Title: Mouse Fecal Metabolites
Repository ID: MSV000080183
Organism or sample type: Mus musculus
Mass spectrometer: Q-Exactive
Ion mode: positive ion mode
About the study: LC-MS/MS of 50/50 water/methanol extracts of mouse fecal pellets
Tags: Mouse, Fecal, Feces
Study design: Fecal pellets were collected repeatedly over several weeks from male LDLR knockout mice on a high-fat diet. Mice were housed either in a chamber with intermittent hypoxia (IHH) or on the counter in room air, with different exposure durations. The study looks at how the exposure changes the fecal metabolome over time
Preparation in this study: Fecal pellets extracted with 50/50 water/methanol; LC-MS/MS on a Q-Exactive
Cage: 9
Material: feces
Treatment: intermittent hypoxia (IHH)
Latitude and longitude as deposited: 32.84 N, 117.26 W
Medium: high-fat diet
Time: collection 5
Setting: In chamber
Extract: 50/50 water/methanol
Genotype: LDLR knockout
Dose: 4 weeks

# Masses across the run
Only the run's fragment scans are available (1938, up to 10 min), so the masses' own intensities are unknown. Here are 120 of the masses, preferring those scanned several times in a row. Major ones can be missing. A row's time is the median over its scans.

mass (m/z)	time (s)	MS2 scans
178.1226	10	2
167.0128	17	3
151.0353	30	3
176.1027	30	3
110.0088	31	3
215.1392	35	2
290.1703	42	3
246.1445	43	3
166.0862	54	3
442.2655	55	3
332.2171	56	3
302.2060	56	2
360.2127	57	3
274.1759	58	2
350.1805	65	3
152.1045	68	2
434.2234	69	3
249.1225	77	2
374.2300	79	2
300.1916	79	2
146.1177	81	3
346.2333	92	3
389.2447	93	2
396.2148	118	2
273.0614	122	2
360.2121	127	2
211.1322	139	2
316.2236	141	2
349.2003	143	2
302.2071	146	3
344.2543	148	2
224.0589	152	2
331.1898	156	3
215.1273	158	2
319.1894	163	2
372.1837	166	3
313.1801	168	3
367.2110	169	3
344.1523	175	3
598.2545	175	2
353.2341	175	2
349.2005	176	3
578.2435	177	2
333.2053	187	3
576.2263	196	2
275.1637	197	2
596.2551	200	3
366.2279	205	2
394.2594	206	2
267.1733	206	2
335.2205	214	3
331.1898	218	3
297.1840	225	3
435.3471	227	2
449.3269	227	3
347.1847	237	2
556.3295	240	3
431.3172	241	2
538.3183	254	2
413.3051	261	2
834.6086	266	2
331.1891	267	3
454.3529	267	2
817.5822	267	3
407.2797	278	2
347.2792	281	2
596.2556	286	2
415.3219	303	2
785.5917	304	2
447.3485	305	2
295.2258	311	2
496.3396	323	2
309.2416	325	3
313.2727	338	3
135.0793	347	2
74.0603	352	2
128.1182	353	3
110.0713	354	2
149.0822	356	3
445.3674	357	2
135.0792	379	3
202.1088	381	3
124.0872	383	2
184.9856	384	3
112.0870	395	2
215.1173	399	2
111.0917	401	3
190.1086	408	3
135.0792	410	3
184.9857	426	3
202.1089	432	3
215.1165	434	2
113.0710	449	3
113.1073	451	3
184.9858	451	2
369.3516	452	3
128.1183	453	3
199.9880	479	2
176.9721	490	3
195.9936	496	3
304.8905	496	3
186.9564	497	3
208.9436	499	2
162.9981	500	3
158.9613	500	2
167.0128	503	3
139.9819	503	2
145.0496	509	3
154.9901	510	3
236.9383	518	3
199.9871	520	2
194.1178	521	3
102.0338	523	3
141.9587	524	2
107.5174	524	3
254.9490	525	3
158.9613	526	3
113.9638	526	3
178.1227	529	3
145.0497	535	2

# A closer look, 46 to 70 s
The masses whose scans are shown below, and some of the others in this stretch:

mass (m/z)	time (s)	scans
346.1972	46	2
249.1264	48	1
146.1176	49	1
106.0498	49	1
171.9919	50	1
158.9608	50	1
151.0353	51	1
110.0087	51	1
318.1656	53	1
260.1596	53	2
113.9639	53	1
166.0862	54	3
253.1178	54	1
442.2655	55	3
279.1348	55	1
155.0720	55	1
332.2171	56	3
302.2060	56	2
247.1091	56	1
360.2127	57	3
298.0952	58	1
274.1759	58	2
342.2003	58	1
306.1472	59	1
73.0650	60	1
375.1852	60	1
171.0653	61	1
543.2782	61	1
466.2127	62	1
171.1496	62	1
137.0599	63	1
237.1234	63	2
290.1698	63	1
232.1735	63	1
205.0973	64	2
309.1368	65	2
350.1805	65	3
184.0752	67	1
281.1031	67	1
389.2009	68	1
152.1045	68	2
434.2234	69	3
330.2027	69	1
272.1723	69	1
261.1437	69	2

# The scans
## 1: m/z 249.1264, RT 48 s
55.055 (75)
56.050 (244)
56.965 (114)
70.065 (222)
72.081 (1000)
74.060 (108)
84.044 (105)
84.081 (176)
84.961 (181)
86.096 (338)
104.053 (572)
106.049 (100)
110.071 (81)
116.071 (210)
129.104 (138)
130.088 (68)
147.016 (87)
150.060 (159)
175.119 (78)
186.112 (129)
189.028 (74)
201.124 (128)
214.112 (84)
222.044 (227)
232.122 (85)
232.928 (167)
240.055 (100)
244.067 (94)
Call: Tentatively met-val, CSCCC(N)C(=O)NC(C(=O)O)C(C)C or a related isomer (C10H20N2O3S, [M+H]+). (p = 0.56). Likely class: Carboxylic acids and derivatives.
Fragment ions: 201.124 C9H17N2O3+ (loss of CH4S); 186.112 C9H16NO3+ (loss of CH5NS); 116.071 C5H10NO2+ (loss of C5H11NOS); 106.049 C3H8NO3+ (loss of C7H13NS); 104.053 C4H10NS+ (loss of C6H11NO3); 86.096 C5H12N+ (loss of C5H9NO3S); 84.081 C5H10N+ (loss of C5H11NO3S); 84.044 C4H6NO+ (loss of C6H15NO2S); 74.060 C3H8NO+ (loss of C7H13NO2S); 72.081 C4H10N+ (loss of C6H11NO3S); 70.065 C4H8N+ (loss of C6H13NO3S); 56.050 C3H6N+ (loss of C7H15NO3S); 55.055 C4H7+ (loss of C6H14N2O3S)

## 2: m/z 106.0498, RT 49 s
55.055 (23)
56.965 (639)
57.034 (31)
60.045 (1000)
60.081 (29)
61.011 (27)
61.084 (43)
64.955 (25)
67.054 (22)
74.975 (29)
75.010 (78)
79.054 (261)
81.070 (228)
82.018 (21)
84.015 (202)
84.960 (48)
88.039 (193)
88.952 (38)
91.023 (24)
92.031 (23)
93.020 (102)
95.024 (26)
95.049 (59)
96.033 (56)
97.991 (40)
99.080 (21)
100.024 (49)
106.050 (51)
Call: Tentatively SERINE, NC(CO)C(=O)O (C3H7NO3, [M+H]+).

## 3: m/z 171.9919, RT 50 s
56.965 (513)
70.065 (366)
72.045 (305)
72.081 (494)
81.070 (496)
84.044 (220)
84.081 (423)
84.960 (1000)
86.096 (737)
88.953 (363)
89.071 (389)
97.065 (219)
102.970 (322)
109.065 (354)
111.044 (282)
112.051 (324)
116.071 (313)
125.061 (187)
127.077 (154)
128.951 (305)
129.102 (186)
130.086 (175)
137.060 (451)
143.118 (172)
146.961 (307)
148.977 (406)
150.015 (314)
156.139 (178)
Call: Unknown.

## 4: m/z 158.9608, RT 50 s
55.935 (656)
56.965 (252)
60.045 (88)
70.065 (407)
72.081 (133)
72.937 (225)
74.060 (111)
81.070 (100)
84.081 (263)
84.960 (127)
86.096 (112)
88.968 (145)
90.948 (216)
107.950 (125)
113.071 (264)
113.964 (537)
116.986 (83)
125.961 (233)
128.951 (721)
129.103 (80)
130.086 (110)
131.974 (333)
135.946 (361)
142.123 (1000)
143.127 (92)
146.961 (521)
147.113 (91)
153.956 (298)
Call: Probably not a sample metabolite as such: iron adduct ion, FeC3H5NO3+. (p = 0.97)

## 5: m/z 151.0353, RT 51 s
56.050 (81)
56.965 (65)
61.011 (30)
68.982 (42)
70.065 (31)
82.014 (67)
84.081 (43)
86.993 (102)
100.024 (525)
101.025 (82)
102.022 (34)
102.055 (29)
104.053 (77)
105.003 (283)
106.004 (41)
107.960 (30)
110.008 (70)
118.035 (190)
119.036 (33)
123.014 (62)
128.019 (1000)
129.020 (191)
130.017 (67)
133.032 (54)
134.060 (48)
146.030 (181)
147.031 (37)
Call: Probably not a sample metabolite as such: magnesium adduct ion, MgC5H7N2O2+. This scan alone may not settle the call. (p = 0.77)

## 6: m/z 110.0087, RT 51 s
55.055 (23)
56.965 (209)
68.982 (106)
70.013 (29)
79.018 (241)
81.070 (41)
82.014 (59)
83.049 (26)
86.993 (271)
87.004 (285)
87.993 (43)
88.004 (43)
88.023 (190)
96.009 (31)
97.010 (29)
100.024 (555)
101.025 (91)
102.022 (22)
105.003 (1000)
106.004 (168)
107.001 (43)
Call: Probably not a sample metabolite as such: magnesium adduct ion, MgC3H4NO2+. (p = 0.88)

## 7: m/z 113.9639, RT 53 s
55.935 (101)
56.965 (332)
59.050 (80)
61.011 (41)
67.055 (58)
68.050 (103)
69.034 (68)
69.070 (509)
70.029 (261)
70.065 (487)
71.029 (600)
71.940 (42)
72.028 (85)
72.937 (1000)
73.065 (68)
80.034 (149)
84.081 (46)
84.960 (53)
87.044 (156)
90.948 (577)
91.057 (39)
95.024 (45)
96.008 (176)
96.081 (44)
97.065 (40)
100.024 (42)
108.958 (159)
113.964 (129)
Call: Probably not a sample metabolite as such: iron adduct ion, FeC2H4NO+. (p = 0.97)

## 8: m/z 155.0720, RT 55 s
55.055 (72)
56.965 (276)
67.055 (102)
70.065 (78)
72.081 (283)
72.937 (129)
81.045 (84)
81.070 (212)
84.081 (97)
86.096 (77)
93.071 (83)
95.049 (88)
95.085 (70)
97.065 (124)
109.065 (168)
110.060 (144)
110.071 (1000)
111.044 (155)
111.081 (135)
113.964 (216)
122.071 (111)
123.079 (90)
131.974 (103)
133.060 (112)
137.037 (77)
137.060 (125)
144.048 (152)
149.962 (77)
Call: Fragments with one fitting formula: 95.085 C7H11+, 93.071 C7H9+, 81.070 C6H9+, 67.055 C5H7+, 55.055 C4H7+.

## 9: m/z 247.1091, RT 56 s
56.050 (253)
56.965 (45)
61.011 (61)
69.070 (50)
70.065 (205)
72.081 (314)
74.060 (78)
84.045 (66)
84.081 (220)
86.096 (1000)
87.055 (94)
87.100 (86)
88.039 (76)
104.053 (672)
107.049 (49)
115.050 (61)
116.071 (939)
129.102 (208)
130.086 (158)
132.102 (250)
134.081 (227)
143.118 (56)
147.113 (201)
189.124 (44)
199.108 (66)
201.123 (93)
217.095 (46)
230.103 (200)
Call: [M+H]+ of C10H18N2O3S; probably Methionylproline, CSCCC(N)C(=O)N1CCCC1C(=O)O or a near isomer. (p = 0.70). Likely class: Carboxylic acids and derivatives.
Fragment ions: 201.123 C9H17N2O3+ (loss of CH2S); 199.108 C9H15N2O3+ (loss of CH4S); 189.124 C8H17N2O3+ (loss of C2H2S); 143.118 C7H15N2O+ (loss of C3H4O2S); 134.081 C5H12NO3+ (loss of C5H7NS); 132.102 C6H14NO2+ (loss of C4H5NOS); 130.086 C6H12NO2+ (loss of C4H7NOS); 129.102 C6H13N2O+ (loss of C4H6O2S); 116.071 C5H10NO2+ (loss of C5H9NOS); 115.050 C4H7N2O2+ (loss of C6H12OS); 107.049 C7H7O+; 104.053 C4H10NS+ (loss of C6H9NO3); 88.039 C3H6NO2+ (loss of C7H13NOS); 87.055 C3H7N2O+ (loss of C7H12O2S); 86.096 C5H12N+ (loss of C5H7NO3S); 84.081 C5H10N+ (loss of C5H9NO3S); 84.045 C4H6NO+ (loss of C6H13NO2S); 74.060 C3H8NO+ (loss of C7H11NO2S); 72.081 C4H10N+ (loss of C6H9NO3S); 70.065 C4H8N+ (loss of C6H11NO3S); 69.070 C5H9+ (loss of C5H10N2O3S); 61.011 C2H5S+ (loss of C8H14N2O3); 56.050 C3H6N+ (loss of C7H13NO3S)

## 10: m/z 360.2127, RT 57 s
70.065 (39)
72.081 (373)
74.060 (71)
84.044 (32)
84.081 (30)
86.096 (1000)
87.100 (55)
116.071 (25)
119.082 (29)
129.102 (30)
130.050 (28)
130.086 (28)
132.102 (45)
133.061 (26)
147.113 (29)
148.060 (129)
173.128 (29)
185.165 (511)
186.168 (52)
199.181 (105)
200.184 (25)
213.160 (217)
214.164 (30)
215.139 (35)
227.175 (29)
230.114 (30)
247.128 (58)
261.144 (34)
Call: Tentatively Leu-Val-Glu, CC(C)CC(N)C(=O)NC(C(=O)NC(CCC(=O)O)C(=O)O)C(C)C or a related isomer (C16H29N3O6, [M+H]+). (p = 0.51). Likely class: Polypeptides.
Fragment ions: 247.128 C10H19N2O5+ (loss of C6H11NO); 213.160 C11H21N2O2+ (loss of C5H9NO4); 199.181 C11H23N2O+ (loss of C5H7NO5); 185.165 C10H21N2O+ (loss of C6H9NO5); 148.060 C5H10NO4+; 132.102 C6H14NO2+; 86.096 C5H12N+; 74.060 C3H8NO+; 72.081 C4H10N+
Possible structures for C16H29N3O6 [M+H]+ (probability): 0.08 Leu-Val-Glu, CC(C)CC(N)C(=O)NC(C(=O)NC(CCC(=O)O)C(=O)O)C(C)C; 0.06 Val-Leu-Glu, CC(C)CC(NC(=O)C(N)C(C)C)C(=O)NC(CCC(=O)O)C(=O)O; 0.86 other

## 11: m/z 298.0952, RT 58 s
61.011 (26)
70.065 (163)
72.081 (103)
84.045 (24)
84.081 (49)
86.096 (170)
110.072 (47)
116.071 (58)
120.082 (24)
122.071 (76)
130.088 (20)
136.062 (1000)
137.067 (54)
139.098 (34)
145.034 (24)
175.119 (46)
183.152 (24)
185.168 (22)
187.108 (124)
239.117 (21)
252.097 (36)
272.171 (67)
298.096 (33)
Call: [M+H]+ of C11H15N5O3S, probably 5'-methylthioadenosine, CSCC1OC(n2cnc3c(N)ncnc32)C(O)C1O. (p = 0.84). Likely class: 5'-deoxyribonucleosides.
Fragment ions: 298.096 C11H16N5O3S+ (precursor); 136.062 C5H6N5+ protonated adenine; 122.071 C6H8N3+ (loss of C5H8N2O3S); 116.071 C5H10NO2+ (loss of C6H6N4OS); 110.072 C5H8N3+ (loss of C6H8N2O3S); 86.096 C5H12N+; 84.081 C5H10N+; 72.081 C4H10N+; 70.065 C4H8N+
Possible structures for C11H15N5O3S [M+H]+ (probability): 0.84 5'-methylthioadenosine, CSCC1OC(n2cnc3c(N)ncnc32)C(O)C1O; 0.16 other

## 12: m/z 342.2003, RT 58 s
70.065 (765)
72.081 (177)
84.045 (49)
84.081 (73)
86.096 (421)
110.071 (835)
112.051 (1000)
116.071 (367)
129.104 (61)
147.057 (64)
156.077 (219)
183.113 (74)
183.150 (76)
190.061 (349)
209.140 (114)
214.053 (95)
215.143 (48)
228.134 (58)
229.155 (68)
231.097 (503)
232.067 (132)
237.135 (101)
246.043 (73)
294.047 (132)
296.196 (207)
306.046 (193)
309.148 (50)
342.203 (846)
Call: Tentative composition C16H28N3O5+. (p = 0.78).
Fragment ions: 342.203 C16H28N3O5+ (precursor); 296.196 C15H26N3O3+ (loss of CH2O2); 237.135 C13H19NO3+•; 231.097 C9H15N2O5+ (loss of C7H13N); 229.155 C11H21N2O3+ (loss of C5H7NO2); 228.134 C10H18N3O3+ (loss of C6H10O2); 215.143 C15H19O+; 209.140 C12H19NO2+•; 183.150 C10H19N2O+ (loss of C6H9NO4); 183.113 C9H15N2O2+ (loss of C7H13NO3); 156.077 C6H10N3O2+ (loss of C10H18O3); 116.071 C5H10NO2+; 112.051 C4H6N3O+; 110.071 C5H8N3+; 86.096 C5H12N+; 84.081 C5H10N+; 84.045 C4H6NO+; 72.081 C4H10N+; 70.065 C4H8N+

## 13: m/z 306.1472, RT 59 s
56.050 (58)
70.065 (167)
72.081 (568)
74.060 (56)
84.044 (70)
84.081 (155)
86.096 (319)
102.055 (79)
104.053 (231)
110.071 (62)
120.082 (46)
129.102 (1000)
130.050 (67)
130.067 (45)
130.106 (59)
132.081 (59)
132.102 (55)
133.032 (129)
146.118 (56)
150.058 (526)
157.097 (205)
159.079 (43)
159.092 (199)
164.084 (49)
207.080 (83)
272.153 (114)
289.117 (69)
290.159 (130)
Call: Tentative composition C15H20N3O4+. (p = 0.64).
Fragment ions: 289.117 C15H17N2O4+ (loss of NH3); 159.092 C10H11N2+ (loss of C5H9NO4); 157.097 C7H13N2O2+ (loss of C8H7NO2); 146.118 C7H16NO2+ (loss of C8H4N2O2); 132.102 C6H14NO2+ (loss of C9H6N2O2); 132.081 C9H10N+ (loss of C6H10N2O4); 130.050 C5H8NO3+ (loss of C10H12N2O); 129.102 C6H13N2O+ (loss of C9H7NO3); 110.071 C5H8N3+ (loss of C10H12O4); 102.055 C4H8NO2+; 86.096 C5H12N+; 84.081 C5H10N+; 84.044 C4H6NO+; 74.060 C3H8NO+; 72.081 C4H10N+; 70.065 C4H8N+; 56.050 C3H6N+

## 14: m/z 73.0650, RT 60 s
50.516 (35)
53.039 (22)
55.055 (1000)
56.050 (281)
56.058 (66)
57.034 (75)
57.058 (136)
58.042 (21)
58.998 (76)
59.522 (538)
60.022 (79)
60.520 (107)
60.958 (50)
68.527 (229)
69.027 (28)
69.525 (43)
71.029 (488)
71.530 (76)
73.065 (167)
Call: C4H9O+; most likely C4H8O as [M+H]+. No structure assigned. Some main peaks are unassigned, so the spectrum may be mixed.

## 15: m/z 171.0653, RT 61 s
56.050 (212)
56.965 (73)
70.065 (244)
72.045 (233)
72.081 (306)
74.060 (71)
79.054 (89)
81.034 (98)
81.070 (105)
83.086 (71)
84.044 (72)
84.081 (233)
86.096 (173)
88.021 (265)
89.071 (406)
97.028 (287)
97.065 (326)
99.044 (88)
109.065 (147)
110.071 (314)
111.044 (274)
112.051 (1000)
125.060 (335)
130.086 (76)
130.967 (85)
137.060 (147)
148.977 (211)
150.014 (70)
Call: Precursor loses CH2O2 to 125.060, C2H4O2 to 111.044, C2H2O3 to 97.065. Fragments with one fitting formula: 89.071 C3H9N2O+, 83.086 C6H11+, 81.070 C6H9+, 79.054 C6H7+.

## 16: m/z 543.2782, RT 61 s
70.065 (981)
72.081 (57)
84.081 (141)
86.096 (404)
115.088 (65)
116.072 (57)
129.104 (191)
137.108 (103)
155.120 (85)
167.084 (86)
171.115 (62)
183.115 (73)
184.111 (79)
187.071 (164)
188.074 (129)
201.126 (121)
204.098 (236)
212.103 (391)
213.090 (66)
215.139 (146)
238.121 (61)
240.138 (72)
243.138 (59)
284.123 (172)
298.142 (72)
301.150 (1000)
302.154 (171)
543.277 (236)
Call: C23H39N6O9+; most likely C23H38N6O9 as [M+H]+. No structure assigned. (p = 0.89).
Fragment ions: 543.277 C23H39N6O9+ (precursor); 284.123 C12H18N3O5+; 243.138 C16H19O2+; 240.138 C16H18NO+; 215.139 C10H19N2O3+; 212.103 C9H14N3O3+; 204.098 C7H14N3O4+; 201.126 C14H17O+; 187.071 C7H11N2O4+; 184.111 C13H14N+; 137.108 C8H13N2+; 116.072 C5H10NO2+; 86.096 C5H12N+; 84.081 C5H10N+; 72.081 C4H10N+; 70.065 C4H8N+

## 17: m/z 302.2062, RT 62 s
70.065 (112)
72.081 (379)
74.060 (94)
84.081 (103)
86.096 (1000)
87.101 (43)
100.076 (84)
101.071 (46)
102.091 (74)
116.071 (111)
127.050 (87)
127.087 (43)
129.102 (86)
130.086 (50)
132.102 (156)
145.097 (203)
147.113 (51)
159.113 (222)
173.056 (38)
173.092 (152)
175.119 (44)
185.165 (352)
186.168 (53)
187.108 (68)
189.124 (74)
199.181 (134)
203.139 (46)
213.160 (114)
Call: Tentatively Val-Ala-Ile, CCC(C)C(NC(=O)C(C)NC(=O)C(N)C(C)C)C(=O)O or a related isomer (C14H27N3O4, [M+H]+). (p = 0.51). Likely class: Polypeptides.
Fragment ions: 213.160 C11H21N2O2+ (loss of C3H7NO2); 203.139 C9H19N2O3+ (loss of C5H9NO); 199.181 C11H23N2O+ (loss of C3H5NO3); 189.124 C8H17N2O3+ (loss of C6H11NO); 187.108 C8H15N2O3+ (loss of C6H13NO); 185.165 C10H21N2O+ (loss of C4H7NO3); 173.092 C7H13N2O3+ (loss of C7H15NO); 159.113 C7H15N2O2+ (loss of C7H13NO2); 145.097 C6H13N2O2+ (loss of C8H15NO2); 132.102 C6H14NO2+ (loss of C8H14N2O2); 130.086 C6H12NO2+ (loss of C8H16N2O2); 129.102 C6H13N2O+ (loss of C8H15NO3); 127.087 C6H11N2O+ (loss of C8H17NO3); 127.050 C5H7N2O2+ (loss of C9H21NO2); 116.071 C5H10NO2+ (loss of C9H18N2O2); 102.091 C5H12NO+; 101.071 C4H9N2O+; 100.076 C5H10NO+; 86.096 C5H12N+; 84.081 C5H10N+; 74.060 C3H8NO+; 72.081 C4H10N+; 70.065 C4H8N+

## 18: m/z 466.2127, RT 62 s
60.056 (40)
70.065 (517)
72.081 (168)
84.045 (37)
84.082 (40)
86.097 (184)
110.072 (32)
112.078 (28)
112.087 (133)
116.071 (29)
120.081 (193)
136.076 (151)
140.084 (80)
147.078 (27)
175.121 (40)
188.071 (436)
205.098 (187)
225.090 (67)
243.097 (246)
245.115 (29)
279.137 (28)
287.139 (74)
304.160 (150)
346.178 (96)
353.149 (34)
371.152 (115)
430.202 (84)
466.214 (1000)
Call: Tentative composition C17H32N5O10+. This scan alone may not settle the call. (p = 0.56).
Fragment ions: 466.214 C17H32N5O10+ (precursor); 304.160 C11H22N5O5+ (loss of C6H10O5); 287.139 C16H19N2O3+; 245.115 C10H17N2O5+; 243.097 C10H15N2O5+; 205.098 C11H13N2O2+; 188.071 C11H10NO2+; 136.076 C8H10NO+; 120.081 C8H10N+; 116.071 C5H10NO2+; 112.087 C5H10N3+; 110.072 C5H8N3+; 86.097 C5H12N+; 84.082 C5H10N+; 84.045 C4H6NO+; 72.081 C4H10N+; 70.065 C4H8N+

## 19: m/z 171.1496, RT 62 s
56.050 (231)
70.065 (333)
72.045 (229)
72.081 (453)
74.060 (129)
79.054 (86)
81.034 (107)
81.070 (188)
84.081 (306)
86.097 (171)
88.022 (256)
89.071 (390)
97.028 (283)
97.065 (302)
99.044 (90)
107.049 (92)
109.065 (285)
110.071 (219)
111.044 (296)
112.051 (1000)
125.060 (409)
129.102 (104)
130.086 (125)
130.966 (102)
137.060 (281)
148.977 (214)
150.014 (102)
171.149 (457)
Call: The ion is C9H19N2O+. This scan alone may not settle the call.

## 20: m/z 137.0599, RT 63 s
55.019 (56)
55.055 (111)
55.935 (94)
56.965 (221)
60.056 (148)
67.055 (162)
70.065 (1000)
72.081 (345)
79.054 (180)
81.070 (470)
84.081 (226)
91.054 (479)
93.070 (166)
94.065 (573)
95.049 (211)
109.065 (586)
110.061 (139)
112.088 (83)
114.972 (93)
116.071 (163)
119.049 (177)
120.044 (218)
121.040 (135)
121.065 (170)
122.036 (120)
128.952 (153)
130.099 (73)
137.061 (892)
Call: Precursor loses H2O to 119.049, CO to 109.065, C2H2O to 95.049, CH2O2 to 91.054. Fragments with one fitting formula: 93.070 C7H9+, 91.054 C7H7+, 81.070 C6H9+, 79.054 C6H7+, 72.081 C4H10N+, 67.055 C5H7+, 55.055 C4H7+, 55.019 C3H3O+.

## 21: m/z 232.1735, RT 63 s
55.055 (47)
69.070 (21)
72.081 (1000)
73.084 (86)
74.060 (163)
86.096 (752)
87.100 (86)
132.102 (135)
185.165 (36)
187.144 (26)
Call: Tentatively H-Ile-Val-OH, CCC(C)C(N)C(=O)NC(C(=O)O)C(C)C or a related isomer (C11H22N2O3, [M+H]+). (p = 0.66) Likely class: Carboxylic acids and derivatives. The selected precursor is its M+1 isotope peak.

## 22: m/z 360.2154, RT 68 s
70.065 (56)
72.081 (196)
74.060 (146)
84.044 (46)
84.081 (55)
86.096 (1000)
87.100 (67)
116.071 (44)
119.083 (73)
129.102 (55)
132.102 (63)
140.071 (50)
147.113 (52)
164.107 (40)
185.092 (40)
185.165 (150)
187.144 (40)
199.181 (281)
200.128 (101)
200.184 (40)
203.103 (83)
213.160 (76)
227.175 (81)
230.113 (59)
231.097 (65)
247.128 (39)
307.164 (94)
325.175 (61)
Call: Tentatively Leu-Asp-Ile, CCC(C)C(NC(=O)C(CC(=O)O)NC(=O)C(N)CC(C)C)C(=O)O or a related isomer (C16H29N3O6, [M+H]+). (p = 0.51).
Fragment ions: 325.175 C16H25N2O5+ (loss of H2O + NH3); 307.164 C16H23N2O4+ (loss of 2 H2O + NH3); 231.097 C9H15N2O5+ (loss of C7H15NO); 230.113 C9H16N3O4+ (loss of C7H14O2); 227.175 C12H23N2O2+ (loss of C4H7NO4); 213.160 C11H21N2O2+ (loss of C5H9NO4); 203.103 C8H15N2O4+ (loss of C8H15NO2); 200.128 C10H18NO3+ (loss of C6H12N2O3); 199.181 C11H23N2O+ (loss of C5H7NO5); 185.165 C10H21N2O+ (loss of C6H9NO5); 164.107 C10H14NO+ (loss of C6H16N2O5); 140.071 C7H10NO2+; 132.102 C6H14NO2+; 129.102 C6H13N2O+; 116.071 C5H10NO2+; 86.096 C5H12N+; 84.081 C5H10N+; 84.044 C4H6NO+; 74.060 C3H8NO+; 72.081 C4H10N+; 70.065 C4H8N+

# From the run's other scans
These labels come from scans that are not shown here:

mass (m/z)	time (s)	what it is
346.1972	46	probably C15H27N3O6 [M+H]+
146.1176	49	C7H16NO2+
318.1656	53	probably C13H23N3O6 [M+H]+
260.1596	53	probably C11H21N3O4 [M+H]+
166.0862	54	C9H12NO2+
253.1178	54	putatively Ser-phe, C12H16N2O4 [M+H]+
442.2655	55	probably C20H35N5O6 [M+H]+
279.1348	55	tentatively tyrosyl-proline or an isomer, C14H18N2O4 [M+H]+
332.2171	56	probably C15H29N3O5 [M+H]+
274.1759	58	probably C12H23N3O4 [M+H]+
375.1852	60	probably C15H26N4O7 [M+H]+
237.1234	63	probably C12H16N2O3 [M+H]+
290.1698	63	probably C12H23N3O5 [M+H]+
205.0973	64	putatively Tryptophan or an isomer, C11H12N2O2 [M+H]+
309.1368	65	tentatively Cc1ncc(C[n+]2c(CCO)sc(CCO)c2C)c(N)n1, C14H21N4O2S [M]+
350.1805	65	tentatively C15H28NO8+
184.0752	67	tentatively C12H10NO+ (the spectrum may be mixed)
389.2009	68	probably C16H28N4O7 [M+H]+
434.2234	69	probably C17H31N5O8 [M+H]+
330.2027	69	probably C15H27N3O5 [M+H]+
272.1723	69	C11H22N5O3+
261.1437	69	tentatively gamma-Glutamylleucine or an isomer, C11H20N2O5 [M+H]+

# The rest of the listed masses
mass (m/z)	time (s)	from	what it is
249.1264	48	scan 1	tentatively met-val or an isomer, C10H20N2O3S [M+H]+
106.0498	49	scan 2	tentatively SERINE, C3H7NO3 [M+H]+
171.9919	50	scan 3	unknown
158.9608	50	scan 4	probably an iron adduct ion
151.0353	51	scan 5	probably a magnesium adduct ion
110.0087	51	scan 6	probably a magnesium adduct ion
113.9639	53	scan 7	probably an iron adduct ion
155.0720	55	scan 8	unknown
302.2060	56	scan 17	tentatively Val-Ala-Ile or an isomer, C14H27N3O4 [M+H]+
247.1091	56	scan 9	likely Methionylproline or an isomer, C10H18N2O3S [M+H]+
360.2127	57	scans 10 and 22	tentatively Leu-Val-Glu or an isomer, C16H29N3O6 [M+H]+
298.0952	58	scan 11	likely 5'-methylthioadenosine, C11H15N5O3S [M+H]+
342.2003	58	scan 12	tentatively C16H28N3O5+
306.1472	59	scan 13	tentatively C15H20N3O4+
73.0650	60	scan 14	probably C4H8O [M+H]+ (the spectrum may be mixed)
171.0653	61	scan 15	unknown
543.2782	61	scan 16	probably C23H38N6O9 [M+H]+
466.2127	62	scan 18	tentatively C17H32N5O10+
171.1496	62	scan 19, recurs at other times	probably C9H19N2O+ (perhaps background, or a peak's tail)
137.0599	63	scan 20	unknown
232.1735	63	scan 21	perhaps an isotope peak of C11H23N2O3+
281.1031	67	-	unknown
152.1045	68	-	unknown